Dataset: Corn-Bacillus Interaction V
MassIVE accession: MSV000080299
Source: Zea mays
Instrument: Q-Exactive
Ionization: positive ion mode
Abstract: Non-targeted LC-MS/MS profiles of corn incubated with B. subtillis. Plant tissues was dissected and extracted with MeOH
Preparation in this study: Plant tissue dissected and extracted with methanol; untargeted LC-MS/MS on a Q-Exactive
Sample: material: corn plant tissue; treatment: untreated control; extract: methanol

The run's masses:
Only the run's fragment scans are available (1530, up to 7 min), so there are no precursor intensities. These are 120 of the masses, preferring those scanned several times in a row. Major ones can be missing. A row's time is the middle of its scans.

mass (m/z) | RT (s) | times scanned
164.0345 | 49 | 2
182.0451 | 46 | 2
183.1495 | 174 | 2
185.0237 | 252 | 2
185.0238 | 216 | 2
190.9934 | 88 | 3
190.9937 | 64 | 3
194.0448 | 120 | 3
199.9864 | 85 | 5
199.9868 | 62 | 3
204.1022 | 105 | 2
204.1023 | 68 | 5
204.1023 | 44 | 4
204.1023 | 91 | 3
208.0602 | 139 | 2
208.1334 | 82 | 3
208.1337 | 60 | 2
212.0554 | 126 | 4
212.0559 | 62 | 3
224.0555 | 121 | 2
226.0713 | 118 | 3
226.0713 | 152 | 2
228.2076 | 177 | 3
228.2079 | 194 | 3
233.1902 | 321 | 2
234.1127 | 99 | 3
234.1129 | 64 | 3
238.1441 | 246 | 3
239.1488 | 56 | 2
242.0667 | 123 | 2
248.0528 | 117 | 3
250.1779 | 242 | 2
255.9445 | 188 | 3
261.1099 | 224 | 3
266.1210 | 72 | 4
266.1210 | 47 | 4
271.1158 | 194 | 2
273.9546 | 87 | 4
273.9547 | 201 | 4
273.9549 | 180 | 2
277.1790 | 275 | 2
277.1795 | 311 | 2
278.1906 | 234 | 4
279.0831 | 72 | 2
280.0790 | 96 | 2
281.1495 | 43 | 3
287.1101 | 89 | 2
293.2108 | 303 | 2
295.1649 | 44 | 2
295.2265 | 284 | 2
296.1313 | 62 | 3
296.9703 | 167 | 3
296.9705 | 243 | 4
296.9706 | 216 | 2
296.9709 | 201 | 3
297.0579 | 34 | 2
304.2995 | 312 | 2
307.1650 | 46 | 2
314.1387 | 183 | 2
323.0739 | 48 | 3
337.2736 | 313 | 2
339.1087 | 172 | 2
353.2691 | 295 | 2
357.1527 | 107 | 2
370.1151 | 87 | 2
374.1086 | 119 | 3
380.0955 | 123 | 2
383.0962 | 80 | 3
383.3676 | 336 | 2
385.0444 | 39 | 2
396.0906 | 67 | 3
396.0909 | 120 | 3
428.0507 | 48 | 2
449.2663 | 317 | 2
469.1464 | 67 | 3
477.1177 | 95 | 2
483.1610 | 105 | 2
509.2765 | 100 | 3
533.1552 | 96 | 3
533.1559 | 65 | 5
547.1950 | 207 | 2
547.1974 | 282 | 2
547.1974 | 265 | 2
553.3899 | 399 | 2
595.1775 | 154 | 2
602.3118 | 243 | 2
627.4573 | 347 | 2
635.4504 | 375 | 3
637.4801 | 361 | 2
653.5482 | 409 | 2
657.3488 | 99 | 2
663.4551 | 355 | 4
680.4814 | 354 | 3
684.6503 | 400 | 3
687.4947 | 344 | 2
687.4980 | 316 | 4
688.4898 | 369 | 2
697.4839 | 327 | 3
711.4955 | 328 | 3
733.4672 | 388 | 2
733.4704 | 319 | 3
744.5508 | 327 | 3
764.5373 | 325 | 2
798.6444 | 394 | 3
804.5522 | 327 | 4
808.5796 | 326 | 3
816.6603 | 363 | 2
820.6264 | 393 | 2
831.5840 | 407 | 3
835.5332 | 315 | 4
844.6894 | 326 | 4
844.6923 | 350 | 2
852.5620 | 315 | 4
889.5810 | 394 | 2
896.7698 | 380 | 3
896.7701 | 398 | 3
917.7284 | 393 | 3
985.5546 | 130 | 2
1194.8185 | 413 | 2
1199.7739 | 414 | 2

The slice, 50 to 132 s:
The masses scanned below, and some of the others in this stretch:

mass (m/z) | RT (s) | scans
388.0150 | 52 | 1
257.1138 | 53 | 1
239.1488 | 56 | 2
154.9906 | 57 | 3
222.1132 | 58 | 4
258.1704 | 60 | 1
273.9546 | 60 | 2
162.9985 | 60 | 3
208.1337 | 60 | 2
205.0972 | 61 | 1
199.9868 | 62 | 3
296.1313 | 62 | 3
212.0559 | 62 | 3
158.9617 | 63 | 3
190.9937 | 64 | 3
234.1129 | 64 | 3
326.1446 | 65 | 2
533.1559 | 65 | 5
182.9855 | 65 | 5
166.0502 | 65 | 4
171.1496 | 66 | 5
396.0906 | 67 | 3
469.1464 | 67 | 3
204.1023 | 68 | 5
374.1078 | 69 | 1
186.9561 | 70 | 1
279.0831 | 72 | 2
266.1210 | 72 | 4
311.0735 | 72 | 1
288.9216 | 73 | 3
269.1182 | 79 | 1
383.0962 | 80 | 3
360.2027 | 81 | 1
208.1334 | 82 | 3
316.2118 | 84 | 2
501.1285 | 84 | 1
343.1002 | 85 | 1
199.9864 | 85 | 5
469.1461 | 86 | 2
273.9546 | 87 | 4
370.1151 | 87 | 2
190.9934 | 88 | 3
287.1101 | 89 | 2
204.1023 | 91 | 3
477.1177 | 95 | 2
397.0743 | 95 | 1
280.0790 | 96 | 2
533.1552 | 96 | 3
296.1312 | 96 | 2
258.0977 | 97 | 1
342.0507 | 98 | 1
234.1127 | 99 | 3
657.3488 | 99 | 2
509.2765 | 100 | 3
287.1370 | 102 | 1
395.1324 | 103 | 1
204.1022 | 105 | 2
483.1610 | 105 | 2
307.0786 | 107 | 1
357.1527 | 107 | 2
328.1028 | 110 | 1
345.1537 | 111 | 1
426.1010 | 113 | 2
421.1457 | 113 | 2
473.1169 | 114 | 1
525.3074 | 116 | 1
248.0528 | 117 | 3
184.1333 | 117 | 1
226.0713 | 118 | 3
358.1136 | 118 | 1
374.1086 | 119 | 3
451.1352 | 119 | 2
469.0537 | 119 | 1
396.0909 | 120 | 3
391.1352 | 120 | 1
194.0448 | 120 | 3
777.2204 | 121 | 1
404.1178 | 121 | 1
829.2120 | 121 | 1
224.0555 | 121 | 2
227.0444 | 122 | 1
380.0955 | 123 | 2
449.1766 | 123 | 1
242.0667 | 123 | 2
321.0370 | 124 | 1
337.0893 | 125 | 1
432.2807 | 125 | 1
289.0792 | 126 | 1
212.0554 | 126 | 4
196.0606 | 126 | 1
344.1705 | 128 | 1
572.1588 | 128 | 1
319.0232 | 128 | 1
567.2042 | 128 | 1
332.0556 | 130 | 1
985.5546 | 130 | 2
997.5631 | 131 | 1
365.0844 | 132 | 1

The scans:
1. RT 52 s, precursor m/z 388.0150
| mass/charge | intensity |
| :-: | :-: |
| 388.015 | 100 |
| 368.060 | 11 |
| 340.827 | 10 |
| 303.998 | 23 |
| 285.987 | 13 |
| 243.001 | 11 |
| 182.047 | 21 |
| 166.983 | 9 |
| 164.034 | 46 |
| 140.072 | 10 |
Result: Ranked ion formulas (unconfirmed): C15H12FKN3O4S+, score 0.80. The first would be C15H12FN3O4S as [M+K]+.

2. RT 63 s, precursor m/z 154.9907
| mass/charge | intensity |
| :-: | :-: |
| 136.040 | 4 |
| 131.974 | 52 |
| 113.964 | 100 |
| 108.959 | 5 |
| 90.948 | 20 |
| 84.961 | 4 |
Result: Likely inorganic or metal-containing ion.

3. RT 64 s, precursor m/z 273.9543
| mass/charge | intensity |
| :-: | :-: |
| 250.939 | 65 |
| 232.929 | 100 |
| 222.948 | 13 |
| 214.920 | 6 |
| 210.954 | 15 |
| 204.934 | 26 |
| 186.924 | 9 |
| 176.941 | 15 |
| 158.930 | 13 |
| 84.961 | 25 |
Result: Likely inorganic or metal-containing ion.

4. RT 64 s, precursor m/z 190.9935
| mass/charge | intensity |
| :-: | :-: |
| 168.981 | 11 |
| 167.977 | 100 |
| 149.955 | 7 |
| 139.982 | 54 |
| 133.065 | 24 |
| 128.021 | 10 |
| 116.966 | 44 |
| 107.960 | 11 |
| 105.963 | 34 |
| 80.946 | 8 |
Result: Likely inorganic or metal-containing ion.

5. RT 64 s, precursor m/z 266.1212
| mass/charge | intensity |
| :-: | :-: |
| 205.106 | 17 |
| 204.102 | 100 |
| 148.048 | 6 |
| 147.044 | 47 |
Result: Ion C14H20NO2S+, likely [M]+ of C14H20NO2S; structure open.
Chance of each structure for C14H20NO2S [M]+: 24% C[S+](C)CCCNC(=O)C=Cc1ccc(O)cc1 (in silico); 76% other
Peak assignments: 147.044: C9H7O2+; 204.102: C12H14NO2+

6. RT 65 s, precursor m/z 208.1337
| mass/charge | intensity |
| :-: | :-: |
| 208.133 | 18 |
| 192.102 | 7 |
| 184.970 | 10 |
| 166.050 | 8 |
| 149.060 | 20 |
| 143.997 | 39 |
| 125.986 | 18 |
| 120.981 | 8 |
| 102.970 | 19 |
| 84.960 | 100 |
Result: Ion formula probably C12H18NO2+. Some main peaks are unassigned, so the spectrum may be mixed.

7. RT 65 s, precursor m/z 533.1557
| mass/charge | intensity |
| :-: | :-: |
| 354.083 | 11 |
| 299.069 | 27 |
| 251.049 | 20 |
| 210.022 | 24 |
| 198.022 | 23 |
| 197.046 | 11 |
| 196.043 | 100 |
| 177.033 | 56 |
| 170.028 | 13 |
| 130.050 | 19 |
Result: Ion C20H29N4O11S+, likely [M+H]+ of C20H28N4O11S; structure open. Likely class: Carboxylic acids and derivatives.
Peak assignments: 130.050: C5H8NO3+; 170.028: C7H8NO2S+; 196.043: C9H10NO2S+; 198.022: C8H8NO3S+; 210.022: C9H8NO3S+; 299.069: C12H15N2O5S+

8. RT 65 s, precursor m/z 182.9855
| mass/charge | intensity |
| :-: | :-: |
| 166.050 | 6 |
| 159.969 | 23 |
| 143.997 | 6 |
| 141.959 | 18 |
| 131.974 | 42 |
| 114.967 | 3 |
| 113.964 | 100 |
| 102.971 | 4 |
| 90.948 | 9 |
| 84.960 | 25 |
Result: Likely inorganic or metal-containing ion.

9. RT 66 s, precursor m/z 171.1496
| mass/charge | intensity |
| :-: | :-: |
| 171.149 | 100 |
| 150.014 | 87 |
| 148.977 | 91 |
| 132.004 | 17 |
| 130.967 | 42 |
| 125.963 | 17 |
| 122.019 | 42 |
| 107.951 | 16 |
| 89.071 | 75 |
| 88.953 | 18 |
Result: Ion formula probably C9H19N2O+. This scan alone may not settle the call. Some main peaks are unassigned, so the spectrum may be mixed.

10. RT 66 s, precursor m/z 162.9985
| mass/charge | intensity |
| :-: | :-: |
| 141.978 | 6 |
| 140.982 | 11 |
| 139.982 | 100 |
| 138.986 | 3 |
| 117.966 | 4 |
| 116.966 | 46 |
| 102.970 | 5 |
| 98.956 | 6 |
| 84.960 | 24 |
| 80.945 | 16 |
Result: Likely inorganic or metal-containing ion.

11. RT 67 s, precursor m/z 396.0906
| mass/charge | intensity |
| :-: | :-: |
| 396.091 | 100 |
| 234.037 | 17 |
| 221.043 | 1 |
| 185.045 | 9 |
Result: Ion C15H19NNaO10+, likely [M+Na]+ of C15H19NO10; structure open.
Chance of each structure for C15H19NO10 [M+Na]+: 37% COC(=O)CC(C=CC(=O)O)=C(C#N)OC1OC(CO)C(O)C(O)C1O; 19% DIMBOA + O-Hex, COc1ccc2c(c1)OC(OC1OC(CO)C(O)C(O)C1O)C(=O)N2O; 44% other
Peak assignments: 185.045: C8H9O5+; 221.043: C9H10NaO5+; 234.037: C9H9NNaO5+; 396.091: C15H19NNaO10+ precursor

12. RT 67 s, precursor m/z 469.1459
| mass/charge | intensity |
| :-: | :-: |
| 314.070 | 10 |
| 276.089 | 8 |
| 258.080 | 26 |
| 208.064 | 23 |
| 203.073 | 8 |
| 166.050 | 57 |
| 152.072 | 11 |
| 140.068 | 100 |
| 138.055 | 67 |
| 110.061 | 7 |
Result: By mass alone: 110.061 C6H8NO+. Ranked ion formulas (unconfirmed): C24H26ClN4O2S+, score 0.09.

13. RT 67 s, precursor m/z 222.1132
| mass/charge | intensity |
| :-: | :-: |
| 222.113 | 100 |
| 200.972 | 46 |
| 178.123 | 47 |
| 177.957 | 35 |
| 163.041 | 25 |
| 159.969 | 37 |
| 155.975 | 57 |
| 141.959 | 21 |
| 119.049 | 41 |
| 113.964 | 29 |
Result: Composition C12H16NO3+; not identified further. Some main peaks are unassigned, so the spectrum may be mixed.

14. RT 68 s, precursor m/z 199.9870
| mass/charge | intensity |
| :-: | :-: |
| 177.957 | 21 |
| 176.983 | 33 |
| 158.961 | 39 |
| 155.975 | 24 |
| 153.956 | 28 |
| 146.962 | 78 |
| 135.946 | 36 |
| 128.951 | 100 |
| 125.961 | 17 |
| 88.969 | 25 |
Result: Likely inorganic or metal-containing ion.

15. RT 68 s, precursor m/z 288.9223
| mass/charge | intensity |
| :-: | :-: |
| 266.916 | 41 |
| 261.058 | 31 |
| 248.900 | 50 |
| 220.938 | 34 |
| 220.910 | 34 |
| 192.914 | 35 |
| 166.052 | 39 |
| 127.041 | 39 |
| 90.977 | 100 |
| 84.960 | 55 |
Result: Likely inorganic or metal-containing ion.

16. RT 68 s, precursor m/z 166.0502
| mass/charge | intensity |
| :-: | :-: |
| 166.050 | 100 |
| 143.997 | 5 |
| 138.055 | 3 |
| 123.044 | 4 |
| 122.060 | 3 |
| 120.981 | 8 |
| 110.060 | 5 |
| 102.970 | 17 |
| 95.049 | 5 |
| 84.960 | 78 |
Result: Composition C8H8NO3+; not identified further. May be an in-source fragment.

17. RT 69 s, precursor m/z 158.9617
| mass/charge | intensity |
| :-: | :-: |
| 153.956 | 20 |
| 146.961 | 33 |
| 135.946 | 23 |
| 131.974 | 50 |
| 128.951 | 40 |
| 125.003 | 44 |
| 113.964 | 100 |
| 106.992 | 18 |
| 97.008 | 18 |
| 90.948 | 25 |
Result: Likely salt cluster ion.

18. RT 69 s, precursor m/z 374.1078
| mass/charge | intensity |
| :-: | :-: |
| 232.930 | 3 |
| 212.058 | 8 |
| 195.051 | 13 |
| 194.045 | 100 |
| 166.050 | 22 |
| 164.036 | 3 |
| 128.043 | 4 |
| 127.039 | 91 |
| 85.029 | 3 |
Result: Appears at about the same time as scan 11, and the two masses fit one molecule, C15H19NO10, as [M+Na]+ there and [M+H]+ here. Likely DIMBOA + O-Hex, COc1ccc2c(c1)OC(OC1OC(CO)C(O)C(O)C1O)C(=O)N2O or a close isomer (C15H19NO10, [M+H]+).
Peak assignments: 127.039: C6H7O3+; 166.050: C8H8NO3+; 194.045: C9H8NO4+

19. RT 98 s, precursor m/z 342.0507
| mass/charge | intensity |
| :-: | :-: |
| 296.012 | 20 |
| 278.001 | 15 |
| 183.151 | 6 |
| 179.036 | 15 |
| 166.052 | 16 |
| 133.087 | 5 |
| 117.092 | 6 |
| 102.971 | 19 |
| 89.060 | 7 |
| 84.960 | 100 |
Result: By mass alone: 133.087 C6H13O3+, 117.092 C6H13O2+, 89.060 C4H9O2+.

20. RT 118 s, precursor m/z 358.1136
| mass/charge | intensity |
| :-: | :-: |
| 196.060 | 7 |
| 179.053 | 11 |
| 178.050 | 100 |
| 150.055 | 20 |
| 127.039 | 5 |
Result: Likely HMBOA + O-Hex, COc1ccc2c(c1)OC(OC1OC(CO)C(O)C(O)C1O)C(=O)N2 or a close isomer (C15H19NO9, [M+H]+).
Peak assignments: 127.039: C6H7O3+; 150.055: C8H8NO2+; 178.050: C9H8NO3+; 196.060: C9H10NO4+

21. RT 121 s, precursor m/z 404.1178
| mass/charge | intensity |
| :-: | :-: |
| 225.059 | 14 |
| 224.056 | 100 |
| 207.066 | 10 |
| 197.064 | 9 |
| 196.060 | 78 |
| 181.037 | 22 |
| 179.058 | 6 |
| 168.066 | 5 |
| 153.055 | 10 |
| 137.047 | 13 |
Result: [M+H]+ of C16H21NO11; a weak lead is COc1ccc2c(c1OC)OC(OC1OC(CO)C(O)C(O)C1O)C(=O)N2O or something close to it. Likely class: Organooxygen compounds.
Peak assignments: 137.047: C7H7NO2+•; 153.055: C8H9O3+; 168.066: C8H10NO3+; 181.037: C8H7NO4+•; 196.060: C9H10NO4+; 207.066: C11H11O4+; 224.056: C10H10NO5+

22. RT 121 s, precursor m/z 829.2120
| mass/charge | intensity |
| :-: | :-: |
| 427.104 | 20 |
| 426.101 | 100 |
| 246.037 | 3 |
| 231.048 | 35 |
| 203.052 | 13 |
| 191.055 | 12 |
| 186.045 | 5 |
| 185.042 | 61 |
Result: Elutes with scan 21, and the two masses fit one molecule, C16H21NO11, as [M+H]+ there and [2M+Na]+ here. The ion is then C32H42N2NaO22+.
Peak assignments: 185.042: C6H10NaO5+; 191.055: C7H11O6+

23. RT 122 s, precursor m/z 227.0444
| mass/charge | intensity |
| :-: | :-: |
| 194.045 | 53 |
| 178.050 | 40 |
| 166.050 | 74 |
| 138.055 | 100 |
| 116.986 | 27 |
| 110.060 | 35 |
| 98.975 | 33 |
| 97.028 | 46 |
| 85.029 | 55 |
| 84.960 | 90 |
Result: By mass alone: 85.029 C4H5O2+.

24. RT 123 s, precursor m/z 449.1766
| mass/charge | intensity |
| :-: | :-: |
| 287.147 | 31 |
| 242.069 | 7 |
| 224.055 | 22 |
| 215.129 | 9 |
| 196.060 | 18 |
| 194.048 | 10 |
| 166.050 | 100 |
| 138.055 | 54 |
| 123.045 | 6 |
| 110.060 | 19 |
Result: Ion C18H29N2O11+, likely [M+NH4]+ of C18H25NO11; structure open. This scan alone may not settle the call.
Peak assignments: 110.060: C6H8NO+; 123.045: C7H7O2+; 138.055: C7H8NO2+; 166.050: C8H8NO3+; 196.060: C9H10NO4+; 215.129: C11H19O4+; 224.055: C10H10NO5+; 287.147: C9H23N2O8+

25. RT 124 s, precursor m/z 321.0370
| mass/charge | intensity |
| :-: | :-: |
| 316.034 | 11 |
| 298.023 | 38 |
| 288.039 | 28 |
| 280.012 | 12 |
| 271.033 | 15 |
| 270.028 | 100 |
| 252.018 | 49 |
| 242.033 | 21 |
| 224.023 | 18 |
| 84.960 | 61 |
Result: Reads as calcium adduct ion (CaC12H13N2O6+).

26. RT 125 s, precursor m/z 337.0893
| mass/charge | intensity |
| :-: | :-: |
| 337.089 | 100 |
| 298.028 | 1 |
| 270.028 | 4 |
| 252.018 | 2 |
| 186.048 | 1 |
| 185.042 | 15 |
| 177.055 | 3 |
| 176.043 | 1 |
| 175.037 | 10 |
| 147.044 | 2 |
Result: Ion C14H18NaO8+, likely [M+Na]+ of C14H18O8; structure open. This scan alone may not settle the call.
Peak assignments: 147.044: C9H7O2+; 175.037: C8H8NaO3+; 177.055: C10H9O3+; 185.042: C6H10NaO5+; 337.089: C14H18NaO8+ precursor

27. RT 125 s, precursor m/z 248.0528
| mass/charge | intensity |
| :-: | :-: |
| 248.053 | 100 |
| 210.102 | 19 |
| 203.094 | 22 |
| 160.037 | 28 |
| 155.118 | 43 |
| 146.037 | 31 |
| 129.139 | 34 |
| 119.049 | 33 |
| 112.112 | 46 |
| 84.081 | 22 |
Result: Ion formula probably C10H11NNaO5+. This scan alone may not settle the call.

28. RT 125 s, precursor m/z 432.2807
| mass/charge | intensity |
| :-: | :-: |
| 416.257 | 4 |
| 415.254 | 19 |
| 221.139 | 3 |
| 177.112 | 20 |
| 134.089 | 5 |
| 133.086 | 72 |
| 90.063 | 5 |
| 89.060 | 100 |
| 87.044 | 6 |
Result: [M+NH4]+ of C18H38O10, probably Nonaethylene glycol, OCCOCCOCCOCCOCCOCCOCCOCCOCCO. Likely class: Organooxygen compounds.
Chance of each structure for C18H38O10 [M+NH4]+: 88% Nonaethylene glycol, OCCOCCOCCOCCOCCOCCOCCOCCOCCO; 12% other
Peak assignments: 87.044: C4H7O2+; 89.060: C4H9O2+ (*CCOCCO); 133.086: C6H13O3+ (*CCOCCOCCO); 177.112: C8H17O4+ (*CCOCCOCCOCCO); 415.254: C18H39O10+

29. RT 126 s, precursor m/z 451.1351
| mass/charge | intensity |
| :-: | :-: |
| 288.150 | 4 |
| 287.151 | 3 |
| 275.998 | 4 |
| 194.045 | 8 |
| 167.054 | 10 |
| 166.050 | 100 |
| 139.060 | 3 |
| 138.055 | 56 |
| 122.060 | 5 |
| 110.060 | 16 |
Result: Ion formula probably C20H23N2O10+.
Peak assignments: 110.060: C6H8NO+; 122.060: C7H8NO+; 138.055: C7H8NO2+; 166.050: C8H8NO3+; 194.045: C9H8NO4+; 275.998: C8H6NO10+

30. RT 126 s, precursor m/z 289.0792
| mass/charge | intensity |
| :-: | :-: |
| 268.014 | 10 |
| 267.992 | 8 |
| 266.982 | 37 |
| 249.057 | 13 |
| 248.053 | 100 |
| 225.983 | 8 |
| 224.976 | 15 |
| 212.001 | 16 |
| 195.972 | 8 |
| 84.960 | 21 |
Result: Reads as iron adduct ion (FeC11H23NO2S+).

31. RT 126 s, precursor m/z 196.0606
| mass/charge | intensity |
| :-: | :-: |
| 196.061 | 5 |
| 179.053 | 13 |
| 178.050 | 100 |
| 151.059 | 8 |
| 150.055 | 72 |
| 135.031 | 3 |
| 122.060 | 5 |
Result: Composition C9H10NO4+; not identified further.
Peak assignments: 122.060: C7H8NO+; 150.055: C8H8NO2+; 178.050: C9H8NO3+; 196.061: C9H10NO4+ precursor

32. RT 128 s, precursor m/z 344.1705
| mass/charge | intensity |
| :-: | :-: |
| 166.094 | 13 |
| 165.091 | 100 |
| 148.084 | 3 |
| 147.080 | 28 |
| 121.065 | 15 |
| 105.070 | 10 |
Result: Ion C16H26NO7+, likely [M+NH4]+ of C16H22O7; structure open.
Peak assignments: 105.070: C8H9+; 121.065: C8H9O+; 147.080: C10H11O+; 165.091: C10H13O2+

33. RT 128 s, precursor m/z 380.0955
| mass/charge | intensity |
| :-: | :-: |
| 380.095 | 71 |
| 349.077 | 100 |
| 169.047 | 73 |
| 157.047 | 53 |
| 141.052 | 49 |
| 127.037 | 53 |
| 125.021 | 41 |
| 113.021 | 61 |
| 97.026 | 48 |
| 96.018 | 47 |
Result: Elutes with scan 20, and the two masses fit one molecule, C15H19NO9, as [M+H]+ there and [M+Na]+ here. So this ion is probably C15H19NNaO9+.
Chance of each structure for C15H19NO9 [M+Na]+: 45% CON1C(=O)C(OC2OC(CO)C(O)C(O)C2O)Oc2ccccc21; 55% other
Peak assignments: 97.026: C3H6NaO2+; 113.021: C3H6NaO3+; 125.021: C4H6NaO3+; 127.037: C4H8NaO3+; 141.052: C5H10NaO3+; 157.047: C5H10NaO4+; 169.047: C6H10NaO4+; 349.077: C14H16NNaO8+•; 380.095: C15H19NNaO9+ precursor

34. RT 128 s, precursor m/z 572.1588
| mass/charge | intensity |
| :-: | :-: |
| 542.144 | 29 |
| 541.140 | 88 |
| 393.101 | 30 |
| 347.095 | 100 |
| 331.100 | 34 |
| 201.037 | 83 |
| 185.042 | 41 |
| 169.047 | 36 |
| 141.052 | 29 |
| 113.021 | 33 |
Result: Ion formula probably C22H31NNaO15+.
Peak assignments: 113.021: C3H6NaO3+; 141.052: C5H10NaO3+; 169.047: C6H10NaO4+; 185.042: C6H10NaO5+; 201.037: C6H10NaO6+; 331.100: C12H20NaO9+; 347.095: C12H20NaO10+; 541.140: C21H28NNaO14+•

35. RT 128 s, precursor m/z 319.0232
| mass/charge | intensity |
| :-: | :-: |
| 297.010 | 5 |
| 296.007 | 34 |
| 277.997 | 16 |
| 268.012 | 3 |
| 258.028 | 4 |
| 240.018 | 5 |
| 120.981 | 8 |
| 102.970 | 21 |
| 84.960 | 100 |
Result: Reads as calcium adduct ion (CaC12H11N2O6+).

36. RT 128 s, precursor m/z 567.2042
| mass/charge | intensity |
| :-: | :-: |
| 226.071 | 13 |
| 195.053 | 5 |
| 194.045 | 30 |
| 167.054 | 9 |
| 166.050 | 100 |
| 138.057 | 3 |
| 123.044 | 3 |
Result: Ion C22H35N2O15+, likely [M+NH4]+ of C22H31NO15; structure open. Likely class: Benzoxazines.
Chance of each structure for C22H31NO15 [M+NH4]+: 7% COc1ccc2c(c1)OC(OC1OC(CO)C(O)C(OC3OC(CO)C(O)C(O)C3O)C1O)C(=O)N2OC (in silico); 5% COc1ccc2c(c1)OC(OC1OC(COC3OC(CO)C(O)C(O)C3O)C(O)C(O)C1O)C(=O)N2OC (in silico); 4% COc1ccc2c(c1)OC(OC1OC(CO)C(OC3OC(CO)C(O)C(O)C3O)C(O)C1O)C(=O)N2OC (in silico); 84% other
Peak assignments: 166.050: C8H8NO3+; 194.045: C9H8NO4+; 226.071: C10H12NO5+

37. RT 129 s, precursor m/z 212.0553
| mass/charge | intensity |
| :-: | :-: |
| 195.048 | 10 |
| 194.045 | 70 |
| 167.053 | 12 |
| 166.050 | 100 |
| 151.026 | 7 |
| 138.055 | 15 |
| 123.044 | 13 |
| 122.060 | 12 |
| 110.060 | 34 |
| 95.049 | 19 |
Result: [M+H]+ of C9H9NO5, probably DIMBOA, COc1ccc2c(c1)OC(O)C(=O)N2O. Likely class: Benzoxazines.
Chance of each structure for C9H9NO5 [M+H]+: 79% DIMBOA, COc1ccc2c(c1)OC(O)C(=O)N2O; 21% other
Peak assignments: 95.049: C6H7O+; 110.060: C6H8NO+; 122.060: C7H8NO+; 123.044: C7H7O2+; 138.055: C7H8NO2+; 166.050: C8H8NO3+; 194.045: C9H8NO4+

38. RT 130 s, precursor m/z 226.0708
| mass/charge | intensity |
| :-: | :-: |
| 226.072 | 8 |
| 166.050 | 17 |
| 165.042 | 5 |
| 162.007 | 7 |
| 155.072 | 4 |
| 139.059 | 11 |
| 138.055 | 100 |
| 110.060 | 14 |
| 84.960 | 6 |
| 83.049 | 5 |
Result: Composition C10H12NO5+; not identified further. May be an in-source fragment.
Peak assignments: 83.049: C5H7O+; 110.060: C6H8NO+; 138.055: C7H8NO2+; 166.050: C8H8NO3+; 226.072: C10H12NO5+ precursor

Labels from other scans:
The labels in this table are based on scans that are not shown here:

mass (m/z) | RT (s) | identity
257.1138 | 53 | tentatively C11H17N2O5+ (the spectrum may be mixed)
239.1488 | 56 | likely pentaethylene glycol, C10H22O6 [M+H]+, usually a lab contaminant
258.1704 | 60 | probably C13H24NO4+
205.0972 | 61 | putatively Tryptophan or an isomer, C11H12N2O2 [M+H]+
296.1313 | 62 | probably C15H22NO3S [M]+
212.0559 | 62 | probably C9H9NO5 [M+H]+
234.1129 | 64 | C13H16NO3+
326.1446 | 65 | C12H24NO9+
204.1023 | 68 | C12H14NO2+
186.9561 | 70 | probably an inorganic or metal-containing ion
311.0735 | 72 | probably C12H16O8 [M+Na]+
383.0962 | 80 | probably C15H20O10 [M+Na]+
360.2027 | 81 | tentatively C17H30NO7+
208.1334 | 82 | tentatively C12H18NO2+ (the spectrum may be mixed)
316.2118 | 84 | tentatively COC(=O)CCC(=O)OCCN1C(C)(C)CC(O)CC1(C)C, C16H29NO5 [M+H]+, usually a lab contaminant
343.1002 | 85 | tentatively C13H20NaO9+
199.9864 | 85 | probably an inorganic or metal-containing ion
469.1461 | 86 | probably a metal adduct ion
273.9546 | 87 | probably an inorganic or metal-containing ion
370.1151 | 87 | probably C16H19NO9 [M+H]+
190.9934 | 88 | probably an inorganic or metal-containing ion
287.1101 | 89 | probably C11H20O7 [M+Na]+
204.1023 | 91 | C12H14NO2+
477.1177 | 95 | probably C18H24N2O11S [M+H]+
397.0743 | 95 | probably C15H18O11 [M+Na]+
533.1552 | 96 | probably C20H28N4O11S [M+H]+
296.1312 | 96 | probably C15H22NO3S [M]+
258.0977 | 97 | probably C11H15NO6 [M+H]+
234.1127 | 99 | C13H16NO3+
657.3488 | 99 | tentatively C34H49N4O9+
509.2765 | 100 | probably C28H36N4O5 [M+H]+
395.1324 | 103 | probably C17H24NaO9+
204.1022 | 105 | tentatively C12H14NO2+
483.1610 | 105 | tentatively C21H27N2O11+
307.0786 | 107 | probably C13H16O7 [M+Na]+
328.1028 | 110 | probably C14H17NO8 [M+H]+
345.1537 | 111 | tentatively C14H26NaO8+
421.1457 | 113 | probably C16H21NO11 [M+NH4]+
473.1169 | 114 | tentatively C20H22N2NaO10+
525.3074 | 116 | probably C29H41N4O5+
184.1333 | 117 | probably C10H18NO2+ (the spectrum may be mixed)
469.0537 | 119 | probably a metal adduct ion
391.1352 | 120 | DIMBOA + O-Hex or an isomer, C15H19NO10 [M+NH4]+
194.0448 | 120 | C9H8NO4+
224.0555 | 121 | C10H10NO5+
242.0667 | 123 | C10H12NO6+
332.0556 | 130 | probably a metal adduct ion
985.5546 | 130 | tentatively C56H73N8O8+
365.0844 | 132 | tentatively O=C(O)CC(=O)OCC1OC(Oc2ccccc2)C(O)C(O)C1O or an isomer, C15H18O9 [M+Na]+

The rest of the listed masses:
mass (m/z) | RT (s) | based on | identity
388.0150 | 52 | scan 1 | unassigned
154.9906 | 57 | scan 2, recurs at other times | probably an inorganic or metal-containing ion (perhaps background, or a peak's tail)
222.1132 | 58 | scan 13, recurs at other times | probably C12H16NO3+ (the spectrum may be mixed) (perhaps background, or a peak's tail)
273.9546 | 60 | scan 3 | probably an inorganic or metal-containing ion
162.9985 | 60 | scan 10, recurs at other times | probably an inorganic or metal-containing ion (perhaps background, or a peak's tail)
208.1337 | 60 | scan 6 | tentatively C12H18NO2+ (the spectrum may be mixed)
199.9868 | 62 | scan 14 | probably an inorganic or metal-containing ion
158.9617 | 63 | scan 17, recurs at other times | probably a salt cluster ion (perhaps background, or a peak's tail)
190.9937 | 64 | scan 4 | probably an inorganic or metal-containing ion
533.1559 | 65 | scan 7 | probably C20H28N4O11S [M+H]+
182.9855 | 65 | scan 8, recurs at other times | probably an inorganic or metal-containing ion (perhaps background, or a peak's tail)
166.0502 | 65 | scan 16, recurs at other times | probably C8H8NO3+ (perhaps background, or a peak's tail)
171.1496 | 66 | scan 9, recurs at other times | tentatively C9H19N2O+ (the spectrum may be mixed) (perhaps background, or a peak's tail)
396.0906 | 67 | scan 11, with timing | probably [M+Na]+ of the molecule that gives 374.1078 (likely DIMBOA + O-Hex or an isomer)
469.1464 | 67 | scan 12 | unassigned
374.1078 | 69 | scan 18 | likely DIMBOA + O-Hex or an isomer, C15H19NO10 [M+H]+
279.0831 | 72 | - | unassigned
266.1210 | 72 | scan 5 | probably C14H20NO2S [M]+
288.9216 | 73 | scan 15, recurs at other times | probably an inorganic or metal-containing ion (perhaps background, or a peak's tail)
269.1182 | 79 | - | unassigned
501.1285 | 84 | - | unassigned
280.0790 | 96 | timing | probably [M+Na]+ of the molecule that gives 258.0977 (C11H15NO6)
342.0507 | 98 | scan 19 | unassigned
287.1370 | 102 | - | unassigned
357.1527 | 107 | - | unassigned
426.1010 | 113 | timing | probably [M+Na]+ of the molecule that gives 421.1457 (C16H21NO11)
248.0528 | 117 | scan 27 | tentatively C10H11NNaO5+
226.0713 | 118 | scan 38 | C10H12NO5+
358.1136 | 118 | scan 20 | likely HMBOA + O-Hex or an isomer, C15H19NO9 [M+H]+
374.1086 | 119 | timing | probably [M+H]+ of the molecule that gives 391.1352 (DIMBOA + O-Hex or an isomer)
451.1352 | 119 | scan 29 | tentatively C20H23N2O10+
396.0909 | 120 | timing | probably [M+Na]+ of the molecule that gives 391.1352 (DIMBOA + O-Hex or an isomer)
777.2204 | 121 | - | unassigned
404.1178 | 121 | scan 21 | tentatively COc1ccc2c(c1OC)OC(OC1OC(CO)C(O)C(O)C1O)C(=O)N2O or an isomer, C16H21NO11 [M+H]+
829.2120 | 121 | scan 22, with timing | probably [2M+Na]+ of the molecule that gives 404.1178 (C16H21NO11)
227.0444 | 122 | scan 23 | unassigned
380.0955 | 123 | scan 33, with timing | probably [M+Na]+ of the molecule that gives 358.1136 (likely HMBOA + O-Hex or an isomer)
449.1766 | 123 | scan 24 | probably C18H25NO11 [M+NH4]+
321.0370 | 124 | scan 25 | probably a calcium adduct ion
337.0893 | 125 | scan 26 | probably C14H18O8 [M+Na]+
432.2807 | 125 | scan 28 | likely Nonaethylene glycol, C18H38O10 [M+NH4]+, usually a lab contaminant
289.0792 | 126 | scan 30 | probably an iron adduct ion
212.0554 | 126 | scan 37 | likely DIMBOA, C9H9NO5 [M+H]+
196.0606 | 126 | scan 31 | C9H10NO4+
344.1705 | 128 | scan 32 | probably C16H22O7 [M+NH4]+
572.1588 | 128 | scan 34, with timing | probably [M+Na]+ of the molecule that gives 567.2042 (C22H31NO15)
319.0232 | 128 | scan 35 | probably a calcium adduct ion
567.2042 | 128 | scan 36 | probably C22H31NO15 [M+NH4]+
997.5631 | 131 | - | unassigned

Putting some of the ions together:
- At 69 s, 2 masses probably come from one molecule, likely DIMBOA + O-Hex or an isomer (C15H19NO10): 374.1078 [M+H]+ and 396.0906 [M+Na]+.
- At 97 s, 2 masses probably come from one molecule, C11H15NO6: 258.0977 [M+H]+ and 280.0790 [M+Na]+.
- At 113 s, 2 masses probably come from one molecule, C16H21NO11: 421.1457 [M+NH4]+ and 426.1010 [M+Na]+.
- At 118 s, 2 masses probably come from one molecule, likely HMBOA + O-Hex or an isomer (C15H19NO9): 358.1136 [M+H]+ and 380.0955 [M+Na]+.
- At 120 s, 3 masses probably come from one molecule, DIMBOA + O-Hex or an isomer (C15H19NO10): 391.1352 [M+NH4]+, 374.1086 [M+H]+ and 396.0909 [M+Na]+.
- At 121 s, 2 masses probably come from one molecule, tentatively COc1ccc2c(c1OC)OC(OC1OC(CO)C(O)C(O)C1O)C(=O)N2O or an isomer (C16H21NO11): 404.1178 [M+H]+ and 829.2120 [2M+Na]+.
- At 128 s, 2 masses probably come from one molecule, C22H31NO15: 567.2042 [M+NH4]+ and 572.1588 [M+Na]+.